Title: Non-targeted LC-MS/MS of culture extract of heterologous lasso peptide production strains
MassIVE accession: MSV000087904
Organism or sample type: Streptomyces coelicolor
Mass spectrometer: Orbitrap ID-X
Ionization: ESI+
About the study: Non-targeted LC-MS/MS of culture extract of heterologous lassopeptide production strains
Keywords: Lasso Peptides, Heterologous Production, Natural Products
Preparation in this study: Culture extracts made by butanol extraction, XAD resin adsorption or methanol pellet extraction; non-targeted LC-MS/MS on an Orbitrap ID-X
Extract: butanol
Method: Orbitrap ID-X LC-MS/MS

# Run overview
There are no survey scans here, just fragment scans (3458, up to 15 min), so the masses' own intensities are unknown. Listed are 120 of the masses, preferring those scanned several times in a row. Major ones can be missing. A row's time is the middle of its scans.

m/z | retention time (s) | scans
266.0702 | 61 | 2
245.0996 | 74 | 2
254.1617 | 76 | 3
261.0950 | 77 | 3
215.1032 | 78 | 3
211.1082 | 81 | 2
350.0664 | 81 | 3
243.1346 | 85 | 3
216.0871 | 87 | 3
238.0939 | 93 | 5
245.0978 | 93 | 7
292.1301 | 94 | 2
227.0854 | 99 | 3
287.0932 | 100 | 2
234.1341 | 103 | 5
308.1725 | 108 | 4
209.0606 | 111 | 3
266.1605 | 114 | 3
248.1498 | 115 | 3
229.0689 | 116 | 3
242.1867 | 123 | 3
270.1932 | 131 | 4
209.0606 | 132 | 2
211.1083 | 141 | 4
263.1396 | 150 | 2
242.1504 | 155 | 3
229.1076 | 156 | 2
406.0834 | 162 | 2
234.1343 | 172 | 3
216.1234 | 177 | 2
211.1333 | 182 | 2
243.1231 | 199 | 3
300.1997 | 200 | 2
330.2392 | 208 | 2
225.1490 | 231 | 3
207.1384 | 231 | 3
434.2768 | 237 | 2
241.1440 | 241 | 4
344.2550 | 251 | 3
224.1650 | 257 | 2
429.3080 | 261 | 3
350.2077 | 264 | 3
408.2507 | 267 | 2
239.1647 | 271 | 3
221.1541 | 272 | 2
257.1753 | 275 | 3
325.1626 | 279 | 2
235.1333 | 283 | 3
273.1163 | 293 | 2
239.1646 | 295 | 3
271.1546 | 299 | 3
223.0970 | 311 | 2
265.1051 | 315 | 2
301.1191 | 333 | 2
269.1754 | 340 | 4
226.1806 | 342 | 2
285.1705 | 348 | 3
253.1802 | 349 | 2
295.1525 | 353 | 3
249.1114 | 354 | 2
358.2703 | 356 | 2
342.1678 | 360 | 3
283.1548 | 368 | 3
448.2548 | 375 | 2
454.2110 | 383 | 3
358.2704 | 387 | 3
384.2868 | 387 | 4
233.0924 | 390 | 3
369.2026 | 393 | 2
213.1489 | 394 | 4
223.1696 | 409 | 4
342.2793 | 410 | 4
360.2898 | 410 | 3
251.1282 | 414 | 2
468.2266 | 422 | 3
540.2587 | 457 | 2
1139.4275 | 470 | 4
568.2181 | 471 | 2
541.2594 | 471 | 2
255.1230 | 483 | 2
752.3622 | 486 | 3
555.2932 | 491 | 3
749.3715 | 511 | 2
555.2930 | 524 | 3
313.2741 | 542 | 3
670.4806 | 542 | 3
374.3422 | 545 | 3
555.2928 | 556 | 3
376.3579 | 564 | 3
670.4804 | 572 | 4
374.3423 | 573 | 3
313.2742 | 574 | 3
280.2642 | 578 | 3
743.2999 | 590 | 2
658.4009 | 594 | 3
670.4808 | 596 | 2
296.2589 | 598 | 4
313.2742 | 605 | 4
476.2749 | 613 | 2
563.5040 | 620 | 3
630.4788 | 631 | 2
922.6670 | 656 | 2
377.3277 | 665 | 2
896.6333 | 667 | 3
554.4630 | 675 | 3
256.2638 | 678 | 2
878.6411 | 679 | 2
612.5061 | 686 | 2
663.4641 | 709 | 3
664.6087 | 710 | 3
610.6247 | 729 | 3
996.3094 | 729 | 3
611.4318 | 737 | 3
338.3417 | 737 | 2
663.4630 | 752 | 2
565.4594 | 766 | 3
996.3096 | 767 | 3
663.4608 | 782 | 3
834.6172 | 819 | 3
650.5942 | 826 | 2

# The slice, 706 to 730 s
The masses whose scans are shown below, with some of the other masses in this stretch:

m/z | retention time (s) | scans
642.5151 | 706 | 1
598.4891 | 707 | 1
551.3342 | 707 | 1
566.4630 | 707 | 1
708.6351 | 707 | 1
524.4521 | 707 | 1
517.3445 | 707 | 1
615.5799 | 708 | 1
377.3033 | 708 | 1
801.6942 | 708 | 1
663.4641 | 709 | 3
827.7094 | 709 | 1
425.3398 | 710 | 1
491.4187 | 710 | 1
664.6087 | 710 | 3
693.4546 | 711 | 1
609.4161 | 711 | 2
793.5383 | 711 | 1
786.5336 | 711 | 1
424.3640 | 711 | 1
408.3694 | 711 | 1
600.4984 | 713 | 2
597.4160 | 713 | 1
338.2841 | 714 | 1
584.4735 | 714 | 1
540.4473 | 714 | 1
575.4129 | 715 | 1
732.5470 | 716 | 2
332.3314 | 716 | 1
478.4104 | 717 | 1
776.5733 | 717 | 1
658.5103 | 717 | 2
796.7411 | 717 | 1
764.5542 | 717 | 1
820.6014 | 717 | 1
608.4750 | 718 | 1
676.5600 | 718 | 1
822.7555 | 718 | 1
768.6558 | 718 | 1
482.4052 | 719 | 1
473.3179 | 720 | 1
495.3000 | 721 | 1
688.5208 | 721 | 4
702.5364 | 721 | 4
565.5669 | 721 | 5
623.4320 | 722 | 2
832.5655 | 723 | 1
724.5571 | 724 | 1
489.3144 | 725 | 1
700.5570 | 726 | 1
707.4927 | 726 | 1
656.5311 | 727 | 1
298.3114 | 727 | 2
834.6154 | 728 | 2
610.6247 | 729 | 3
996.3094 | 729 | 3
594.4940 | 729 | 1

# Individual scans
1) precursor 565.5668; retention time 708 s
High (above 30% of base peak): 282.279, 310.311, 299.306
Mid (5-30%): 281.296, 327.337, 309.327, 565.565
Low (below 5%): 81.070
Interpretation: [M+H]+ of C36H72N2O2; probably N-[2-(hexadecanoylamino)ethyl]octadecanamide, CCCCCCCCCCCCCCCCCC(=O)NCCNC(=O)CCCCCCCCCCCCCCC or a near isomer. Confidence 0.73.
Peak formulas, by exact mass:
  281.296 = C18H37N2+
  282.279 = C18H36NO+
  299.306 = C18H39N2O+
  309.327 = C20H41N2+
  310.311 = C20H40NO+
  327.337 = C20H43N2O+
  565.565 = C36H73N2O2+ precursor

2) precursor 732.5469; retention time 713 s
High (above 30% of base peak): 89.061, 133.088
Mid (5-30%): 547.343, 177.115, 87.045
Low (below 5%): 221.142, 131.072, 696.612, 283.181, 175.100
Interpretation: Ion formula C36H78NO13+; adduct and structure open. This scan alone may not settle the call.

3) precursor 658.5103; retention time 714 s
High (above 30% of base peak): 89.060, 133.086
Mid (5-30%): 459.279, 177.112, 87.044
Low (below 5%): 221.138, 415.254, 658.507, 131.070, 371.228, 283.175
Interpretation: Likely formula C33H68O11 ([M+NH4]+, ion C33H72NO11+). Confidence 0.78.
Candidates for C33H68O11 [M+NH4]+, with the chance of each:
  23% C13-Alcohol-10-ethoxylate, CCCCCCCCCCCCCOCCOCCOCCOCCOCCOCCOCCOCCOCCOCCO
  20% CCCCCCCCCCCC(C)OCCOCCOCCOCCOCCOCCOCCOCCOCCOCCO
  5% CC(C)CCCCCCCCCCOCCOCCOCCOCCOCCOCCOCCOCCOCCOCCO
  52% something else
Peak formulas, by exact mass:
  87.044 = C4H7O2+
  89.060 = C4H9O2+
  133.086 = C6H13O3+
  177.112 = C8H17O4+
  459.279 = C20H43O11+
  658.507 = C33H72NO11+ precursor

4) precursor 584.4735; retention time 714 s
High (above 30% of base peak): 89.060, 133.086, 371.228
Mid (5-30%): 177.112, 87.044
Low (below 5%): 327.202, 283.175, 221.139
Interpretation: [M+NH4]+ of C30H62O9; a weak lead is CCCCCCCCCCCCCCOCCOCCOCCOCCOCCOCCOCCOCCO or something close to it. Confidence 0.60.
Peak formulas, by exact mass:
  87.044 = C4H7O2+
  89.060 = C4H9O2+
  133.086 = C6H13O3+
  177.112 = C8H17O4+
  327.202 = C14H31O8+
  371.228 = C16H35O9+

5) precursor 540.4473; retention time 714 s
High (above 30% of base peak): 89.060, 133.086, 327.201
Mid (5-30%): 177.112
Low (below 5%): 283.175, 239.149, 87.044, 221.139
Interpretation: [M+NH4]+ of C28H58O8; a weak lead is CCCCCCCCCCCCCCOCCOCCOCCOCCOCCOCCOCCO or something close to it. Confidence 0.61. Class: Organooxygen compounds.
Peak formulas, by exact mass:
  239.149 = C10H23O6+
  283.175 = C12H27O7+
  327.201 = C14H31O8+

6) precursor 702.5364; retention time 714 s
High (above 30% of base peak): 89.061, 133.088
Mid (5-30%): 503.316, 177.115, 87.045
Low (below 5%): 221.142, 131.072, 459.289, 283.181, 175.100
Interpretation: Tentative composition C35H76NO12+.

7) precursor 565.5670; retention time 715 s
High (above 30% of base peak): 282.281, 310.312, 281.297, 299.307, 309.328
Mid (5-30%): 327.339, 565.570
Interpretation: Ion formula C36H73N2O2+; adduct and structure open. This scan alone may not settle the call.

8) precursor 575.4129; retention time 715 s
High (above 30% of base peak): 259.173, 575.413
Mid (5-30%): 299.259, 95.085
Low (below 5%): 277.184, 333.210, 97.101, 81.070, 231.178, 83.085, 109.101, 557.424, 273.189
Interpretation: Ion formula C29H60NaO9+; adduct and structure open. This ion alone may not settle the call. Much of the strong signal is not assigned to this ion.

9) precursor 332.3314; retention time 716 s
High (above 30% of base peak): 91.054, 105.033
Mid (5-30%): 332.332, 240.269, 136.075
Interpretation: [M]+ of C23H42N; a weak lead is Benzyl-dimethyl-tetradecylammonium, CCCCCCCCCCCCCC[N+](C)(C)Cc1ccccc1 or something close to it. Confidence 0.60. Class: Benzene and substituted derivatives.
Peak formulas, by exact mass:
  91.054 = C7H7+
  240.269 = C16H34N+ (C7H8 lost)
  332.332 = C23H42N+ precursor

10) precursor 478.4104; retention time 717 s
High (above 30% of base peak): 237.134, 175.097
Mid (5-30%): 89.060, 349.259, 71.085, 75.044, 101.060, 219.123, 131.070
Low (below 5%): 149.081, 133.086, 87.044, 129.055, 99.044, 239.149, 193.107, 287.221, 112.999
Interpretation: Likely formula C26H52O6 ([M+NH4]+, ion C26H56NO6+). Confidence 0.80.
Peak formulas, by exact mass:
  71.085 = C5H11+
  75.044 = C3H7O2+
  101.060 = C5H9O2+
  131.070 = C6H11O3+
  149.081 = C6H13O4+
  175.097 = C8H15O4+
  219.123 = C10H19O5+
  237.134 = C10H21O6+
  349.259 = C18H37O6+

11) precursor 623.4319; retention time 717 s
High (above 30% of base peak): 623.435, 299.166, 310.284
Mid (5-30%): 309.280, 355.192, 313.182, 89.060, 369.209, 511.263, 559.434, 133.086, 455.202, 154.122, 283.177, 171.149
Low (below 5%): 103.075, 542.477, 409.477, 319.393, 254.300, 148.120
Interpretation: Low-mass fragments fit 171.149 C9H19N2O+, 154.122 C9H16NO+, 133.086 C6H13O3+, 103.075 C5H11O2+, 89.060 C4H9O2+. Possible markers: 133.086 (polyethylene glycol unit), 89.060 (polyethylene glycol unit).

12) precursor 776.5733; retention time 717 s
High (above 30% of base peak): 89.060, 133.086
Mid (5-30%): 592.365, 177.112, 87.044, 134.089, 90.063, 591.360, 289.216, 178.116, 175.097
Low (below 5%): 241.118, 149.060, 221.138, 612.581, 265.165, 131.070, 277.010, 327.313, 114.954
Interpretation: Tentative composition C38H82NO14+. Confidence 0.50.
Candidates for C38H78O14 [M+NH4]+, with the chance of each:
  42% CCCCCCCCCCCCOCCOCCOCCOCCOCCOCCOCCOCCOCCOCCOCCOCCOCCO
  58% something else
Peak formulas, by exact mass:
  87.044 = C4H7O2+
  89.060 = C4H9O2+
  133.086 = C6H13O3+
  149.060 = C9H9O2+
  175.097 = C8H15O4+
  177.112 = C8H17O4+
  221.138 = C10H21O5+
  289.216 = C19H29O2+
  591.360 = C26H55O14+

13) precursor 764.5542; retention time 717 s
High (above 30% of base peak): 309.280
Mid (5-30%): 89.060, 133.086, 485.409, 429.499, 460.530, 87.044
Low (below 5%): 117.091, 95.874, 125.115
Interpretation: Low-mass fragments fit 133.086 C6H13O3+, 89.060 C4H9O2+, 87.044 C4H7O2+. Possible markers: 89.060 (polyethylene glycol unit).

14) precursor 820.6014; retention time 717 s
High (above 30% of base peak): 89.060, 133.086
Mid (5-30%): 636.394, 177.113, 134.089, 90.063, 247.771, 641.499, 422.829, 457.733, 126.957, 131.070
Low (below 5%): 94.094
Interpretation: Tentative composition C40H86NO15+. Confidence 0.67.
Candidates for C40H82O15 [M+NH4]+, with the chance of each:
  50% CCCCCCCCCCCCOCCOCCOCCOCCOCCOCCOCCOCCOCCOCCOCCOCCOCCOCCO
  50% something else
Peak formulas, by exact mass:
  89.060 = C4H9O2+
  131.070 = C6H11O3+
  133.086 = C6H13O3+
  177.113 = C8H17O4+
  641.499 = C37H69O8+

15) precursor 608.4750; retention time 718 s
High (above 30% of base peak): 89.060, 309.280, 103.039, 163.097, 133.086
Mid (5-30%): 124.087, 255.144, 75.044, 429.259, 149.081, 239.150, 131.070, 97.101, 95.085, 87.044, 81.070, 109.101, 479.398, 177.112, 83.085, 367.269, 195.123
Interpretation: Tentative composition C32H66NO9+. This scan alone may not settle the call. Confidence 0.69.
Candidates for C32H62O9 [M+NH4]+, with the chance of each:
  13% CCCCCCCCC=CCCCCCCCCOCCOCCOCCOCCOCCOCCOCC(=O)O (in silico)
  87% something else
Peak formulas, by exact mass:
  75.044 = C3H7O2+
  81.070 = C6H9+
  83.085 = C6H11+
  87.044 = C4H7O2+
  95.085 = C7H11+
  97.101 = C7H13+
  103.039 = C4H7O3+
  109.101 = C8H13+
  131.070 = C6H11O3+
  149.081 = C6H13O4+
  163.097 = C7H15O4+
  195.123 = C8H19O5+
  239.150 = C10H23O6+
  255.144 = C10H23O7+
  309.280 = C20H37O2+
  367.269 = C18H39O7+
  479.398 = C29H53NO4+•

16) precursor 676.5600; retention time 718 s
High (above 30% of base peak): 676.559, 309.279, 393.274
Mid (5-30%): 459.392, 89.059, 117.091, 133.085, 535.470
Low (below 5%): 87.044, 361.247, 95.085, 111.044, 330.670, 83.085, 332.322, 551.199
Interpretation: Low-mass fragments fit 89.059 C4H9O2+, 87.044 C4H7O2+. Possible markers: 89.059 (polyethylene glycol unit).

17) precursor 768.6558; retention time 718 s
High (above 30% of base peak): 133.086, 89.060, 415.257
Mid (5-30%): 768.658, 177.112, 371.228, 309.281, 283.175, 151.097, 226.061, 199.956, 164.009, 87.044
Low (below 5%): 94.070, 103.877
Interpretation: Low-mass fragments fit 151.097 C6H15O4+, 133.086 C6H13O3+, 89.060 C4H9O2+, 87.044 C4H7O2+. Possible markers: 133.086 (polyethylene glycol unit), 89.060 (polyethylene glycol unit).

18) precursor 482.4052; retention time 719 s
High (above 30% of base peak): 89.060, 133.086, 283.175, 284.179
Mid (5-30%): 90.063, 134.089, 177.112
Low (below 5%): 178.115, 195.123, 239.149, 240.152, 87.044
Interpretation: Likely formula C25H52O7 ([M+NH4]+, ion C25H56NO7+). Confidence 0.85. Class: Organooxygen compounds.
Candidates for C25H52O7 [M+NH4]+, with the chance of each:
  27% CCCCCCCCCCCCCOCCOCCOCCOCCOCCOCCO
  8% CCCCCCCCCCCC(C)OCCOCCOCCOCCOCCOCCO (in silico)
  65% something else
Peak formulas, by exact mass:
  195.123 = C8H19O5+
  283.175 = C12H27O7+

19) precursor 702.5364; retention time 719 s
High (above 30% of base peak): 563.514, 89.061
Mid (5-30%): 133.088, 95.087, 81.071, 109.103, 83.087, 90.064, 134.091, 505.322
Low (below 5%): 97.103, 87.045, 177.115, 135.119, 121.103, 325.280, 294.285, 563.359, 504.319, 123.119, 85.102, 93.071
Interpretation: Ion formula C35H76NO12+; adduct and structure open. This scan alone may not settle the call.

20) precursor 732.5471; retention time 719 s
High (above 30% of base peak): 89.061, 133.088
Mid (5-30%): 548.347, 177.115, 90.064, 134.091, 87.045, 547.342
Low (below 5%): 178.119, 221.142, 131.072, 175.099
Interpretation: Tentative composition C36H78NO13+.

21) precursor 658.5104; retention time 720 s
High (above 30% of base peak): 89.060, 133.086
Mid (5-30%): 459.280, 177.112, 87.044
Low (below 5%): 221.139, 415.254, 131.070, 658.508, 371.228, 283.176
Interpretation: Likely formula C33H68O11 ([M+NH4]+, ion C33H72NO11+). Confidence 0.78.
Candidates for C33H68O11 [M+NH4]+, with the chance of each:
  23% C13-Alcohol-10-ethoxylate, CCCCCCCCCCCCCOCCOCCOCCOCCOCCOCCOCCOCCOCCOCCO
  20% CCCCCCCCCCCC(C)OCCOCCOCCOCCOCCOCCOCCOCCOCCOCCO
  5% CC(C)CCCCCCCCCCOCCOCCOCCOCCOCCOCCOCCOCCOCCOCCO
  52% something else
Peak formulas, by exact mass:
  87.044 = C4H7O2+
  89.060 = C4H9O2+
  133.086 = C6H13O3+
  177.112 = C8H17O4+
  459.280 = C20H43O11+
  658.508 = C33H72NO11+ precursor

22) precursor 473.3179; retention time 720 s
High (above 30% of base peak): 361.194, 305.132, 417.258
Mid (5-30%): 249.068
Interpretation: Likely formula C29H45O3P ([M+H]+, ion C29H46O3P+).

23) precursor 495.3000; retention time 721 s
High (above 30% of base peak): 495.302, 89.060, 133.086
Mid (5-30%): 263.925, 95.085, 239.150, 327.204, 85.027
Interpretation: Comes out with scan 22, and together they fit one molecule, C29H45O3P, as [M+H]+ there and [M+Na]+ here. So this ion is probably C29H45NaO3P+.

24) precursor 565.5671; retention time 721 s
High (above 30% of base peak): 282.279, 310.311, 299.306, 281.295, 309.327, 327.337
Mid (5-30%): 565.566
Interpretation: [M+H]+ of C36H72N2O2; probably N-[2-(hexadecanoylamino)ethyl]octadecanamide, CCCCCCCCCCCCCCCCCC(=O)NCCNC(=O)CCCCCCCCCCCCCCC or a near isomer. Confidence 0.73.
Peak formulas, by exact mass:
  281.295 = C18H37N2+
  282.279 = C18H36NO+
  299.306 = C18H39N2O+
  309.327 = C20H41N2+
  310.311 = C20H40NO+
  327.337 = C20H43N2O+
  565.566 = C36H73N2O2+ precursor

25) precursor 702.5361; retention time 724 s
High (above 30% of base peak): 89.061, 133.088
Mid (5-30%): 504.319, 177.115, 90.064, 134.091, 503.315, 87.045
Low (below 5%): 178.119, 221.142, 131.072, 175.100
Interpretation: Tentative composition C35H76NO12+.

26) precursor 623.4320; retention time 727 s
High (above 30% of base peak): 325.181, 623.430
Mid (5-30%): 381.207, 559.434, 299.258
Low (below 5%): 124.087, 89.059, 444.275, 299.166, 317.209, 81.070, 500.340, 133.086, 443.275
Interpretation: Tentative composition C39H59O6+. Confidence 0.63.
Peak formulas, by exact mass:
  299.258 = C18H35O3+
  325.181 = C21H25O3+
  381.207 = C24H29O4+
  623.430 = C39H59O6+ precursor

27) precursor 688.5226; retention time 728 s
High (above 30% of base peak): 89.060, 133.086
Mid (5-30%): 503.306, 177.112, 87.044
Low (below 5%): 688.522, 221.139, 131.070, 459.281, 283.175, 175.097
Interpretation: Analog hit: Polidocanol | CCCCCCCCCCCCOCCOCCOCCOCCOCCOCCOCCOCCOCCO | [M+NH4]+ | delta +88.0524 | +C4H8O2. 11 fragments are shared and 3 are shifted. So [M+NH4]+ of C34H70O12. The link is tentative.
Peak formulas, by exact mass:
  87.044 = C4H7O2+
  89.060 = C4H9O2+
  131.070 = C6H11O3+
  133.086 = C6H13O3+
  175.097 = C8H15O4+
  177.112 = C8H17O4+
  221.139 = C10H21O5+
  283.175 = C12H27O7+
  459.281 = C20H43O11+
  503.306 = C22H47O12+
  688.522 = C34H74NO12+ precursor

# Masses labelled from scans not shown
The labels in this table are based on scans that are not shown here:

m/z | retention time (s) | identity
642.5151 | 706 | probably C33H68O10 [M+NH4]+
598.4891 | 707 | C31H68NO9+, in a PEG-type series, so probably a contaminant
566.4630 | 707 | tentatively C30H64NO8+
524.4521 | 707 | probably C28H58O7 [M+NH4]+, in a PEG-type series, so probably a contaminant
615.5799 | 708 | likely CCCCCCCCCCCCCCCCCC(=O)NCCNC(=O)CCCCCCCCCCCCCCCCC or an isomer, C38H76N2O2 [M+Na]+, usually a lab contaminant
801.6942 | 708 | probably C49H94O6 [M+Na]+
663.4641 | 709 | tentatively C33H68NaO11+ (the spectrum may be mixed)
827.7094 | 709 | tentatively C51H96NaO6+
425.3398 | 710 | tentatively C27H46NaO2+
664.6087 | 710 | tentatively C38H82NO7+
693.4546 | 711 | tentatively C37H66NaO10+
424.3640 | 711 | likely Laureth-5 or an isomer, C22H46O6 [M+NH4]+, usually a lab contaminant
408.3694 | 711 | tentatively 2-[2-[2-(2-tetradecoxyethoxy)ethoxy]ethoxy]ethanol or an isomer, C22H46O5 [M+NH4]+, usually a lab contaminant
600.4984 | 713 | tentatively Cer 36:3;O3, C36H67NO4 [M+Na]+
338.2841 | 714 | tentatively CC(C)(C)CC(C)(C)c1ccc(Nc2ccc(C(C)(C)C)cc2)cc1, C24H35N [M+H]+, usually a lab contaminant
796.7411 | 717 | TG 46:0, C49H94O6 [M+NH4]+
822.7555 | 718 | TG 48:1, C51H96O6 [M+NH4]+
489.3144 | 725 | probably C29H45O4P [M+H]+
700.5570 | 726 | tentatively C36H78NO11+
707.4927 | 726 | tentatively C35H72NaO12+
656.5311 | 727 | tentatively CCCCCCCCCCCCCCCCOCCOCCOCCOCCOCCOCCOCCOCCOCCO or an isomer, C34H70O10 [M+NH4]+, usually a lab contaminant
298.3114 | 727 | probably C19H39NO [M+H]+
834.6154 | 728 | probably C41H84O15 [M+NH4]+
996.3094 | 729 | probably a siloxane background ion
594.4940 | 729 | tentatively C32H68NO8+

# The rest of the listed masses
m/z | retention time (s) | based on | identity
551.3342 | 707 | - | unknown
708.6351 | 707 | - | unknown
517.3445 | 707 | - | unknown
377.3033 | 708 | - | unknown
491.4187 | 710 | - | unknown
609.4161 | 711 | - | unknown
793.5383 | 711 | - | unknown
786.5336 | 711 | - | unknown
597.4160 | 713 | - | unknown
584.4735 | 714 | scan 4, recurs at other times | tentatively CCCCCCCCCCCCCCOCCOCCOCCOCCOCCOCCOCCOCCO or an isomer, C30H62O9 [M+NH4]+, usually a lab contaminant (perhaps background, or a peak's tail)
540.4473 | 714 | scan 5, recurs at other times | tentatively CCCCCCCCCCCCCCOCCOCCOCCOCCOCCOCCOCCO or an isomer, C28H58O8 [M+NH4]+, usually a lab contaminant (perhaps background, or a peak's tail)
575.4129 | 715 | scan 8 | probably C29H60NaO9+ (the spectrum may be mixed)
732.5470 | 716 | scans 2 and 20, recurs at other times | probably C36H78NO13+ (perhaps background, or a peak's tail)
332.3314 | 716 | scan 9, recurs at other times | tentatively Benzyl-dimethyl-tetradecylammonium or an isomer, C23H42N [M]+, usually a lab contaminant (perhaps background, or a peak's tail)
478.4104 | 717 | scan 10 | probably C26H52O6 [M+NH4]+
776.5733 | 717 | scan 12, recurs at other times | tentatively C38H82NO14+ (perhaps background, or a peak's tail)
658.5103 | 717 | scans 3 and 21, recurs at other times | probably C33H68O11 [M+NH4]+ (perhaps background, or a peak's tail)
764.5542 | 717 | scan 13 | unknown
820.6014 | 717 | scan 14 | tentatively C40H86NO15+
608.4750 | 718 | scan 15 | tentatively C32H66NO9+
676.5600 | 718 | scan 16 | unknown
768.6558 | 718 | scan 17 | unknown
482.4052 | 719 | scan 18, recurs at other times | probably C25H52O7 [M+NH4]+ (perhaps background, or a peak's tail)
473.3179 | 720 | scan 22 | probably C29H45O3P [M+H]+
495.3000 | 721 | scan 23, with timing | probably [M+Na]+ of the molecule that gives 473.3179 (C29H45O3P)
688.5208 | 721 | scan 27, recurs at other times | probably C34H70O12 [M+NH4]+ (perhaps background, or a peak's tail)
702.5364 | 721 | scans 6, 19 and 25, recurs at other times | tentatively C35H76NO12+ (perhaps background, or a peak's tail)
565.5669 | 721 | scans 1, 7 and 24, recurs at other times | likely N-[2-(hexadecanoylamino)ethyl]octadecanamide or an isomer, C36H72N2O2 [M+H]+, usually a lab contaminant (perhaps background, or a peak's tail)
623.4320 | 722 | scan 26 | tentatively C39H59O6+
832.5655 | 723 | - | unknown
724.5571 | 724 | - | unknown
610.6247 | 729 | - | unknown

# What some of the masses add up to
- At 720 s, 2 masses probably come from one molecule, C29H45O3P: 473.3179 [M+H]+ and 495.3000 [M+Na]+.